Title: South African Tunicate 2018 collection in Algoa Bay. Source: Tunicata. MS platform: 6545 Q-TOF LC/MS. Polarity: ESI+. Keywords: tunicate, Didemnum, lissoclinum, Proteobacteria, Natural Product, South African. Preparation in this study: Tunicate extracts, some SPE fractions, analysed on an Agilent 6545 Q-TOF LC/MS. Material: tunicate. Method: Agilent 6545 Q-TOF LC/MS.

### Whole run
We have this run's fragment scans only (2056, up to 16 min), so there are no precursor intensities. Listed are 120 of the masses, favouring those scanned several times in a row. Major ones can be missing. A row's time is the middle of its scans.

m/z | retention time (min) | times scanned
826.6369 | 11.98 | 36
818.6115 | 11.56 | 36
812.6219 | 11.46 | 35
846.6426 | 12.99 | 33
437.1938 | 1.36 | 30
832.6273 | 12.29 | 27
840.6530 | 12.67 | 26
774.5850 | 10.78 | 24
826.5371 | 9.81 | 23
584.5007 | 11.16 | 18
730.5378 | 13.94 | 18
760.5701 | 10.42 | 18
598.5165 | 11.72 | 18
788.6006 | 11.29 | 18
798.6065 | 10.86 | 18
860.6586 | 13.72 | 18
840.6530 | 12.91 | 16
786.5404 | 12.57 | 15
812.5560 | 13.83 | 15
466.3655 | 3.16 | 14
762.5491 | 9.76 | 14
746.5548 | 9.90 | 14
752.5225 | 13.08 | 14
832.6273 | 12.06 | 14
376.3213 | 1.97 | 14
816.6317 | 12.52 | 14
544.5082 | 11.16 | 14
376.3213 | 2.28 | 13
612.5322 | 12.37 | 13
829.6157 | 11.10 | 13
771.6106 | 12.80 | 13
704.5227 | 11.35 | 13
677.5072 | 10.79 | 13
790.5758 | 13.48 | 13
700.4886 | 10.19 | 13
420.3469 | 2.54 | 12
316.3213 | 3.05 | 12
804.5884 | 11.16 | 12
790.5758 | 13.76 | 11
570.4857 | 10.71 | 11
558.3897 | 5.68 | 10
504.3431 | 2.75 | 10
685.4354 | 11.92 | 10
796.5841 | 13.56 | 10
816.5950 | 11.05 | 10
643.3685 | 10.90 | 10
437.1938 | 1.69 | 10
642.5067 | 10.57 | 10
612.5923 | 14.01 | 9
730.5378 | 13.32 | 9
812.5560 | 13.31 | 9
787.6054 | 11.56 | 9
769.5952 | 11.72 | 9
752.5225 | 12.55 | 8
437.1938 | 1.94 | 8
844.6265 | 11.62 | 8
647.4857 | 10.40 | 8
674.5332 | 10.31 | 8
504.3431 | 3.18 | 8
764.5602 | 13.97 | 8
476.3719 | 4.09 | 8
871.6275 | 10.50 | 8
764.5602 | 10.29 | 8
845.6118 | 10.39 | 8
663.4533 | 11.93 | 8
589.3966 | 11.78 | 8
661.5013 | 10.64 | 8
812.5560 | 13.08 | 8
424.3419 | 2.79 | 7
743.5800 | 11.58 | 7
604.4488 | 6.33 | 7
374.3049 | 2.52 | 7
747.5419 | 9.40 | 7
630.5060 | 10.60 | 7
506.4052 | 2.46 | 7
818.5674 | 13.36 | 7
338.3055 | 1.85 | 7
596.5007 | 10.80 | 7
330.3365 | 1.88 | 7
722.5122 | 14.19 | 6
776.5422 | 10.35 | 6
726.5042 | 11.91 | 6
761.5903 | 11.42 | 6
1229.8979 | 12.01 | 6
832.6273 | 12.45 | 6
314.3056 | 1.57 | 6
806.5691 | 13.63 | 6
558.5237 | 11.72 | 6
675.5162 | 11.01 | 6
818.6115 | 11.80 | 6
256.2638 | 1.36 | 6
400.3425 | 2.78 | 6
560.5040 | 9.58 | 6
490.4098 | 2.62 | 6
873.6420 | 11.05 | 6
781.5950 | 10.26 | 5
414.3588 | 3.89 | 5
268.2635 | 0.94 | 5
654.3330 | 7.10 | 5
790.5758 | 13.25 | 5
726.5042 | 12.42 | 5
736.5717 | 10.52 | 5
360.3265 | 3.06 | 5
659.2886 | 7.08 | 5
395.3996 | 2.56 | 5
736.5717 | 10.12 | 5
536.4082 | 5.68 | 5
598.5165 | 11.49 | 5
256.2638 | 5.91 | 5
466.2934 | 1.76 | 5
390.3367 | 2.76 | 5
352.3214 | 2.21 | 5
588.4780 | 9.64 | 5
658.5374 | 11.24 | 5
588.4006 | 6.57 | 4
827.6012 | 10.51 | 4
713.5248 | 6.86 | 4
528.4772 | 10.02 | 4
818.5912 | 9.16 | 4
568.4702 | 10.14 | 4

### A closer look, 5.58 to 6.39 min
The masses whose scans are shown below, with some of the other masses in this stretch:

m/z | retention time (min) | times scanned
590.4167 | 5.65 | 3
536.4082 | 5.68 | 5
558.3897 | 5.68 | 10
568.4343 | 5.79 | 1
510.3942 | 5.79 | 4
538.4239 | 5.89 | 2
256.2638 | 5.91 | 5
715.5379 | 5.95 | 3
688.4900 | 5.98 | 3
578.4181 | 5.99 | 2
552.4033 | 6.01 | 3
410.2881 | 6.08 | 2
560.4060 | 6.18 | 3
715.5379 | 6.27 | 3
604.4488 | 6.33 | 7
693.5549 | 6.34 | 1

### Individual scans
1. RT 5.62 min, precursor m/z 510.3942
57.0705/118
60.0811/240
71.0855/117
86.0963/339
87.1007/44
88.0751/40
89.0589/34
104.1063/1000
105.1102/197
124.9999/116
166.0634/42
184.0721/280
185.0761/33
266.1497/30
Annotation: C26H56NO6P, seen as [M+H]+: LPC O-18:0. Branching and the place of the chain on the backbone are not determined.
Peak formulas, by exact mass: m/z 57.0705 C4H9+; m/z 60.0811 C3H10N+; m/z 71.0855 C5H11+; m/z 86.0963 C5H12N+; m/z 104.1063 C5H14NO+; m/z 124.9999 C2H6O4P+

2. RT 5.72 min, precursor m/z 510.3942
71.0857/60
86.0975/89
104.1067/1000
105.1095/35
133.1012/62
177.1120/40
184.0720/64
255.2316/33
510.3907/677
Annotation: Ion C26H57NO6P+, likely [M+H]+ of C26H56NO6P; structure open.
Peak formulas, by exact mass: m/z 71.0857 C5H11+; m/z 104.1067 C5H14NO+; m/z 133.1012 C10H13+; m/z 510.3907 C26H57NO6P+ (precursor)

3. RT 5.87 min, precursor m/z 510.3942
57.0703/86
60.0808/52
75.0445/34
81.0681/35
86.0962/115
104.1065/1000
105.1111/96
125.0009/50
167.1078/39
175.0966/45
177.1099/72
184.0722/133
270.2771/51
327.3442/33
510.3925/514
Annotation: Ion C26H57NO6P+, likely [M+H]+ of C26H56NO6P; structure open.
Peak formulas, by exact mass: m/z 57.0703 C4H9+; m/z 60.0808 C3H10N+; m/z 86.0962 C5H12N+; m/z 104.1065 C5H14NO+; m/z 270.2771 C17H36NO+; m/z 510.3925 C26H57NO6P+ (precursor)

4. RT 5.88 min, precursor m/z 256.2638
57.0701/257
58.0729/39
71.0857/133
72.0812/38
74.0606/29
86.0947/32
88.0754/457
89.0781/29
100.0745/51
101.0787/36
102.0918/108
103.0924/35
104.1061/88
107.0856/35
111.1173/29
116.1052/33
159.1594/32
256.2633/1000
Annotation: Ion C16H34NO+, likely [M+H]+ of C16H33NO; structure open.
Peak formulas, by exact mass: m/z 57.0701 C4H9+; m/z 71.0857 C5H11+; m/z 72.0812 C4H10N+; m/z 74.0606 C3H8NO+; m/z 88.0754 C4H10NO+; m/z 100.0745 C5H10NO+; m/z 102.0918 C5H12NO+; m/z 104.1061 C5H14NO+; m/z 107.0856 C8H11+; m/z 111.1173 C8H15+; m/z 256.2633 C16H34NO+ (precursor)
Ranked candidates for C16H33NO [M+H]+: Palmitamide, CCCCCCCCCCCCCCCC(N)=O 25%; something else 75%

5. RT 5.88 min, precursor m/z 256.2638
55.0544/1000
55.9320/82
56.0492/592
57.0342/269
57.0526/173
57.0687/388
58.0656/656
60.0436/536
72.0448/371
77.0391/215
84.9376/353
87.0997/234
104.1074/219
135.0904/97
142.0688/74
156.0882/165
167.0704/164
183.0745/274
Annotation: Tentative composition C16H34NO+.
Peak formulas, by exact mass: m/z 55.0544 C4H7+; m/z 56.0492 C3H6N+; m/z 57.0342 C3H5O+; m/z 57.0687 C4H9+; m/z 58.0656 C3H8N+; m/z 60.0436 C2H6NO+; m/z 72.0448 C3H6NO+; m/z 104.1074 C5H14NO+

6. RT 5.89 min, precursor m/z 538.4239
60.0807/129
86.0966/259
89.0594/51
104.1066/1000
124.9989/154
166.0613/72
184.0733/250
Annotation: Ion C28H61NO6P+, likely [M+H]+ of C28H60NO6P; structure open. Class: Glycerophospholipids.
Peak formulas, by exact mass: m/z 60.0807 C3H10N+; m/z 86.0966 C5H12N+; m/z 104.1066 C5H14NO+; m/z 124.9989 C2H6O4P+; m/z 166.0613 C5H13NO3P+

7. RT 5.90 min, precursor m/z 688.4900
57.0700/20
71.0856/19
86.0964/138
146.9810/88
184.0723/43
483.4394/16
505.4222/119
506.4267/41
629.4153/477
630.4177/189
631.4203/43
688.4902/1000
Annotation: Ion C37H71NO8P+, likely [M+H]+ of C37H70NO8P; structure open. This scan alone may not settle the call.
Peak formulas, by exact mass: m/z 57.0700 C4H9+; m/z 71.0856 C5H11+; m/z 86.0964 C5H12N+; m/z 505.4222 C32H57O4+; m/z 629.4153 C34H62O8P+ (loss of C3H9N); m/z 688.4902 C37H71NO8P+ (precursor)

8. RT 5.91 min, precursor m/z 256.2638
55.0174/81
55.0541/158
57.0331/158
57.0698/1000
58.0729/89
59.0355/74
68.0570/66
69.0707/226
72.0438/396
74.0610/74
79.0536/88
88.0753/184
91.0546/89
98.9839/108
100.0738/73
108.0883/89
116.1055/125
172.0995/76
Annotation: Ion C16H34NO+, likely [M+H]+ of C16H33NO; structure open.
Peak formulas, by exact mass: m/z 55.0174 C3H3O+; m/z 55.0541 C4H7+; m/z 57.0331 C3H5O+; m/z 57.0698 C4H9+; m/z 72.0438 C3H6NO+; m/z 79.0536 C6H7+; m/z 88.0753 C4H10NO+
Ranked candidates for C16H33NO [M+H]+: Palmitamide, CCCCCCCCCCCCCCCC(N)=O 10%; something else 90%

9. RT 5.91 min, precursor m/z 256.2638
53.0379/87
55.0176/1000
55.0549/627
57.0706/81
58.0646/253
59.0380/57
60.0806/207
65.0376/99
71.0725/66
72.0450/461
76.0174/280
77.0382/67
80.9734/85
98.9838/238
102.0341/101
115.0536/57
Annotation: Tentative composition C16H34NO+.
Peak formulas, by exact mass: m/z 53.0379 C4H5+; m/z 55.0176 C3H3O+; m/z 55.0549 C4H7+; m/z 57.0706 C4H9+; m/z 58.0646 C3H8N+; m/z 60.0806 C3H10N+; m/z 65.0376 C5H5+; m/z 72.0450 C3H6NO+

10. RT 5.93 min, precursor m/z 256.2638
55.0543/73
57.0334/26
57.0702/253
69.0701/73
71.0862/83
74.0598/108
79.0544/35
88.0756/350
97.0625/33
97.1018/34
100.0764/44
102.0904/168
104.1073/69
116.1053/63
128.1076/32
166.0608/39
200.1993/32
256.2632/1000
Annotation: Likely Palmitamide, CCCCCCCCCCCCCCCC(N)=O or a close isomer (C16H33NO, [M+H]+). Class: Fatty Acyls.
Peak formulas, by exact mass: m/z 55.0543 C4H7+; m/z 57.0334 C3H5O+; m/z 57.0702 C4H9+; m/z 69.0701 C5H9+; m/z 71.0862 C5H11+; m/z 74.0598 C3H8NO+; m/z 79.0544 C6H7+; m/z 88.0756 C4H10NO+; m/z 97.1018 C7H13+; m/z 102.0904 C5H12NO+; m/z 104.1073 C5H14NO+; m/z 200.1993 C12H26NO+ (loss of C4H8); m/z 256.2632 C16H34NO+ (precursor)

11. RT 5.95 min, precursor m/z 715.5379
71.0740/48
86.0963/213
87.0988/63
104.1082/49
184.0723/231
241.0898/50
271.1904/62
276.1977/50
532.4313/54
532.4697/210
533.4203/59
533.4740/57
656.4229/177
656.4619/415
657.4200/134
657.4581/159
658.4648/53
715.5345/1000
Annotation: Losses from the precursor: C3H9N to 656.4619. Small ions: 86.0963 C5H12N+.

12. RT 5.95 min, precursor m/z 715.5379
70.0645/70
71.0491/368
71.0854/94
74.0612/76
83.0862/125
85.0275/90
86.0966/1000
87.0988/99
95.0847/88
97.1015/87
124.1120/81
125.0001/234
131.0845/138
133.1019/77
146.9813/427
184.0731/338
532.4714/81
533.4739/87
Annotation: Tentative composition C39H76N2O7P+.
Peak formulas, by exact mass: m/z 70.0645 C4H8N+; m/z 71.0491 C4H7O+; m/z 71.0854 C5H11+; m/z 83.0862 C6H11+; m/z 85.0275 C4H5O2+; m/z 86.0966 C5H12N+; m/z 95.0847 C7H11+; m/z 97.1015 C7H13+; m/z 124.1120 C8H14N+; m/z 125.0001 C2H6O4P+; m/z 131.0845 C10H11+; m/z 532.4714 C34H62NO3+

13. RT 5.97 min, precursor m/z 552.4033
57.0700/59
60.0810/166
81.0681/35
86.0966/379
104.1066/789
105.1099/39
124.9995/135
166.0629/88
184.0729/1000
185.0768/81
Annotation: lysophosphatidylcholine; LPC 20:0; C28H58NO7P; [M+H]+.
Peak formulas, by exact mass: m/z 57.0700 C4H9+; m/z 60.0810 C3H10N+; m/z 86.0966 C5H12N+; m/z 104.1066 C5H14NO+; m/z 124.9995 C2H6O4P+; m/z 166.0629 C5H13NO3P+

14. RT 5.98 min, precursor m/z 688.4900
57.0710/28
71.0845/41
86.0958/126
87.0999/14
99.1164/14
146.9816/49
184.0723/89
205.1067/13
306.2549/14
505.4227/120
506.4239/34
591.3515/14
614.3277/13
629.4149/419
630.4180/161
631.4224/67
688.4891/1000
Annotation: Ion C37H71NO8P+, likely [M+H]+ of C37H70NO8P; structure open. This scan alone may not settle the call.
Peak formulas, by exact mass: m/z 71.0845 C5H11+; m/z 86.0958 C5H12N+; m/z 505.4227 C32H57O4+; m/z 629.4149 C34H62O8P+ (loss of C3H9N); m/z 688.4891 C37H71NO8P+ (precursor)

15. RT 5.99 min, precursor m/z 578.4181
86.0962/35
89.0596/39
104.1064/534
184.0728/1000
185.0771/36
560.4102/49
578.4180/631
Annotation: LPC 22:1, C30H60NO7P, [M+H]+; lysophosphatidylcholine by its class-specific fragments.
Peak formulas, by exact mass: m/z 104.1064 C5H14NO+; m/z 578.4180 C30H61NO7P+ (precursor)

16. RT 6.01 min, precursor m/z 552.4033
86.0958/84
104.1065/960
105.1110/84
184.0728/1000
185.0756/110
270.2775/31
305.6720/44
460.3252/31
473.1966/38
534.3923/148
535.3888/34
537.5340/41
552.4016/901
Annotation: [M+H]+ of LPC 20:0, C28H58NO7P (rule-based lipid annotation).
Peak formulas, by exact mass: m/z 86.0958 C5H12N+; m/z 104.1065 C5H14NO+; m/z 534.3923 C28H57NO6P+ (loss of H2O); m/z 552.4016 C28H59NO7P+ (precursor)

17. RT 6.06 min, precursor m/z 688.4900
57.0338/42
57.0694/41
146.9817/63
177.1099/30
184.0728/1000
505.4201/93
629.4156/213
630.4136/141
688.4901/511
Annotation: Ion C37H71NO8P+, likely [M+H]+ of C37H70NO8P; structure open. Class: Glycerophospholipids.
Peak formulas, by exact mass: m/z 57.0338 C3H5O+; m/z 57.0694 C4H9+; m/z 629.4156 C34H62O8P+ (loss of C3H9N); m/z 630.4136 C33H61NO8P+ (loss of C4H10); m/z 688.4901 C37H71NO8P+ (precursor)

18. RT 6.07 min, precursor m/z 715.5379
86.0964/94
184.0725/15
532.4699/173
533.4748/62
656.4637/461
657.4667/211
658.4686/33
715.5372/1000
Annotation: Tentatively the lipid SM 34:2;O4 (C39H77N2O8P, [M+H-H2O]+).
Peak formulas, by exact mass: m/z 86.0964 C5H12N+; m/z 532.4699 C34H62NO3+; m/z 656.4637 C36H67NO7P+ (loss of C3H9N); m/z 715.5372 C39H76N2O7P+ (precursor)

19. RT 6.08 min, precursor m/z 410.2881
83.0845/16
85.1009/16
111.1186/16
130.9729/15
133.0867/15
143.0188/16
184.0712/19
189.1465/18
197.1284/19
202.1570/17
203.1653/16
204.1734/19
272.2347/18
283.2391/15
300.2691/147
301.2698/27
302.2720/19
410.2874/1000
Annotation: Small ions: 85.1009 C6H13+, 83.0845 C6H11+.

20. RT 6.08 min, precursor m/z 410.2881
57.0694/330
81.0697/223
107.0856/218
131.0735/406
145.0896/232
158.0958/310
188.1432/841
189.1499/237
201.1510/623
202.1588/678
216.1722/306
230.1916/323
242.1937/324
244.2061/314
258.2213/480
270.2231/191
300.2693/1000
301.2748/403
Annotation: Small ions: 158.0958 C11H12N+, 107.0856 C8H11+, 81.0697 C6H9+, 57.0694 C4H9+. Formula candidates: C27H40NS+ 0.11.

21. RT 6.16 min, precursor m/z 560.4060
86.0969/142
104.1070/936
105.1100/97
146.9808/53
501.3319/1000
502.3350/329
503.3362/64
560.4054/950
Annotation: Likely the lipid LPC O-20:0 (C28H60NO6P, [M+Na]+).
Peak formulas, by exact mass: m/z 86.0969 C5H12N+; m/z 104.1070 C5H14NO+; m/z 146.9808 C2H5NaO4P+; m/z 501.3319 C25H51NaO6P+ (loss of C3H9N); m/z 560.4054 C28H60NNaO6P+ (precursor)

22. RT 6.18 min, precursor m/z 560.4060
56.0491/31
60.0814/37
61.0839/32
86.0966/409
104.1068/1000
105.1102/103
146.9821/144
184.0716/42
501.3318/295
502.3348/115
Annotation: Likely the lipid LPC O-20:0 (C28H60NO6P, [M+Na]+).
Peak formulas, by exact mass: m/z 86.0966 C5H12N+; m/z 104.1068 C5H14NO+; m/z 146.9821 C2H5NaO4P+; m/z 501.3318 C25H51NaO6P+ (loss of C3H9N)

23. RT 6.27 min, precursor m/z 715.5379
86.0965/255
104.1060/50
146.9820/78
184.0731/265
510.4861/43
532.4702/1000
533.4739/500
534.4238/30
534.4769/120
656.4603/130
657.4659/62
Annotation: Tentatively the lipid SM 34:2;O4 (C39H77N2O8P, [M+H-H2O]+).
Peak formulas, by exact mass: m/z 86.0965 C5H12N+; m/z 104.1060 C5H14NO+; m/z 510.4861 C32H64NO3+; m/z 532.4702 C34H62NO3+; m/z 656.4603 C36H67NO7P+ (loss of C3H9N)

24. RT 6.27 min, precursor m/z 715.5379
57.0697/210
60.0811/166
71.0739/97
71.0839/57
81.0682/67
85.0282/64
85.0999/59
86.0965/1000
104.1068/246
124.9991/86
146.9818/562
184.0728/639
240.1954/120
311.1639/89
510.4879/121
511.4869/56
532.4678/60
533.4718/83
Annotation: Tentative composition C39H76N2O7P+. This scan alone may not settle the call.
Peak formulas, by exact mass: m/z 57.0697 C4H9+; m/z 60.0811 C3H10N+; m/z 85.0282 C4H5O2+; m/z 86.0965 C5H12N+; m/z 104.1068 C5H14NO+; m/z 124.9991 C2H6O4P+; m/z 240.1954 C14H26NO2+; m/z 311.1639 C20H23O3+; m/z 510.4879 C32H64NO3+; m/z 511.4869 C36H63O+; m/z 533.4718 C38H61O+

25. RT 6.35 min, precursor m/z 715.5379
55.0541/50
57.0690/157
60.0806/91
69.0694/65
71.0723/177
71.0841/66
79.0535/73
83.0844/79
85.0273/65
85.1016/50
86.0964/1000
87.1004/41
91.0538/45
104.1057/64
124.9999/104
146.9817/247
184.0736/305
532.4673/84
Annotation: Tentative composition C39H76N2O7P+. This scan alone may not settle the call.
Peak formulas, by exact mass: m/z 55.0541 C4H7+; m/z 57.0690 C4H9+; m/z 60.0806 C3H10N+; m/z 69.0694 C5H9+; m/z 79.0535 C6H7+; m/z 83.0844 C6H11+; m/z 85.0273 C4H5O2+; m/z 85.1016 C6H13+; m/z 86.0964 C5H12N+; m/z 91.0538 C7H7+; m/z 104.1057 C5H14NO+; m/z 124.9999 C2H6O4P+

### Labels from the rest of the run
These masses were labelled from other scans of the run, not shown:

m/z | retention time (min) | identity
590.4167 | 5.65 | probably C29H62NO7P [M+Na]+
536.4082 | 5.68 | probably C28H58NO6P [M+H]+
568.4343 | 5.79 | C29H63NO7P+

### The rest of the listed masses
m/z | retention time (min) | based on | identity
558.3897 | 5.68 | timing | probably [M+Na]+ of the molecule that gives 536.4082 (C28H58NO6P)
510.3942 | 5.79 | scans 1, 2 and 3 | putatively LPC O-18:0, C26H56NO6P [M+H]+
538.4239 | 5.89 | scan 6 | probably C28H60NO6P [M+H]+
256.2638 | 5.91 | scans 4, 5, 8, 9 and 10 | likely Palmitamide or an isomer, C16H33NO [M+H]+, usually a lab contaminant
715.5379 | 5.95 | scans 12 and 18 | tentatively SM 34:2;O4, C39H77N2O8P [M+H-H2O]+
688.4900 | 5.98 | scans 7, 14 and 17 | probably C37H70NO8P [M+H]+
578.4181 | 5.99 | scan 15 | LPC 22:1, C30H60NO7P [M+H]+
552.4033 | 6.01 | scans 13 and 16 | LPC 20:0, C28H58NO7P [M+H]+
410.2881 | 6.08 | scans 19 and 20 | unknown
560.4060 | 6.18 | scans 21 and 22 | likely LPC O-20:0, C28H60NO6P [M+Na]+
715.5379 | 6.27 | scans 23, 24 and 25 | tentatively SM 34:2;O4, C39H77N2O8P [M+H-H2O]+
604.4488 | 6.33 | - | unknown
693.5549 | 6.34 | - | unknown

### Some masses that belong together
- At 5.68 min, 2 masses probably come from one molecule, C28H58NO6P: 536.4082 [M+H]+ and 558.3897 [M+Na]+.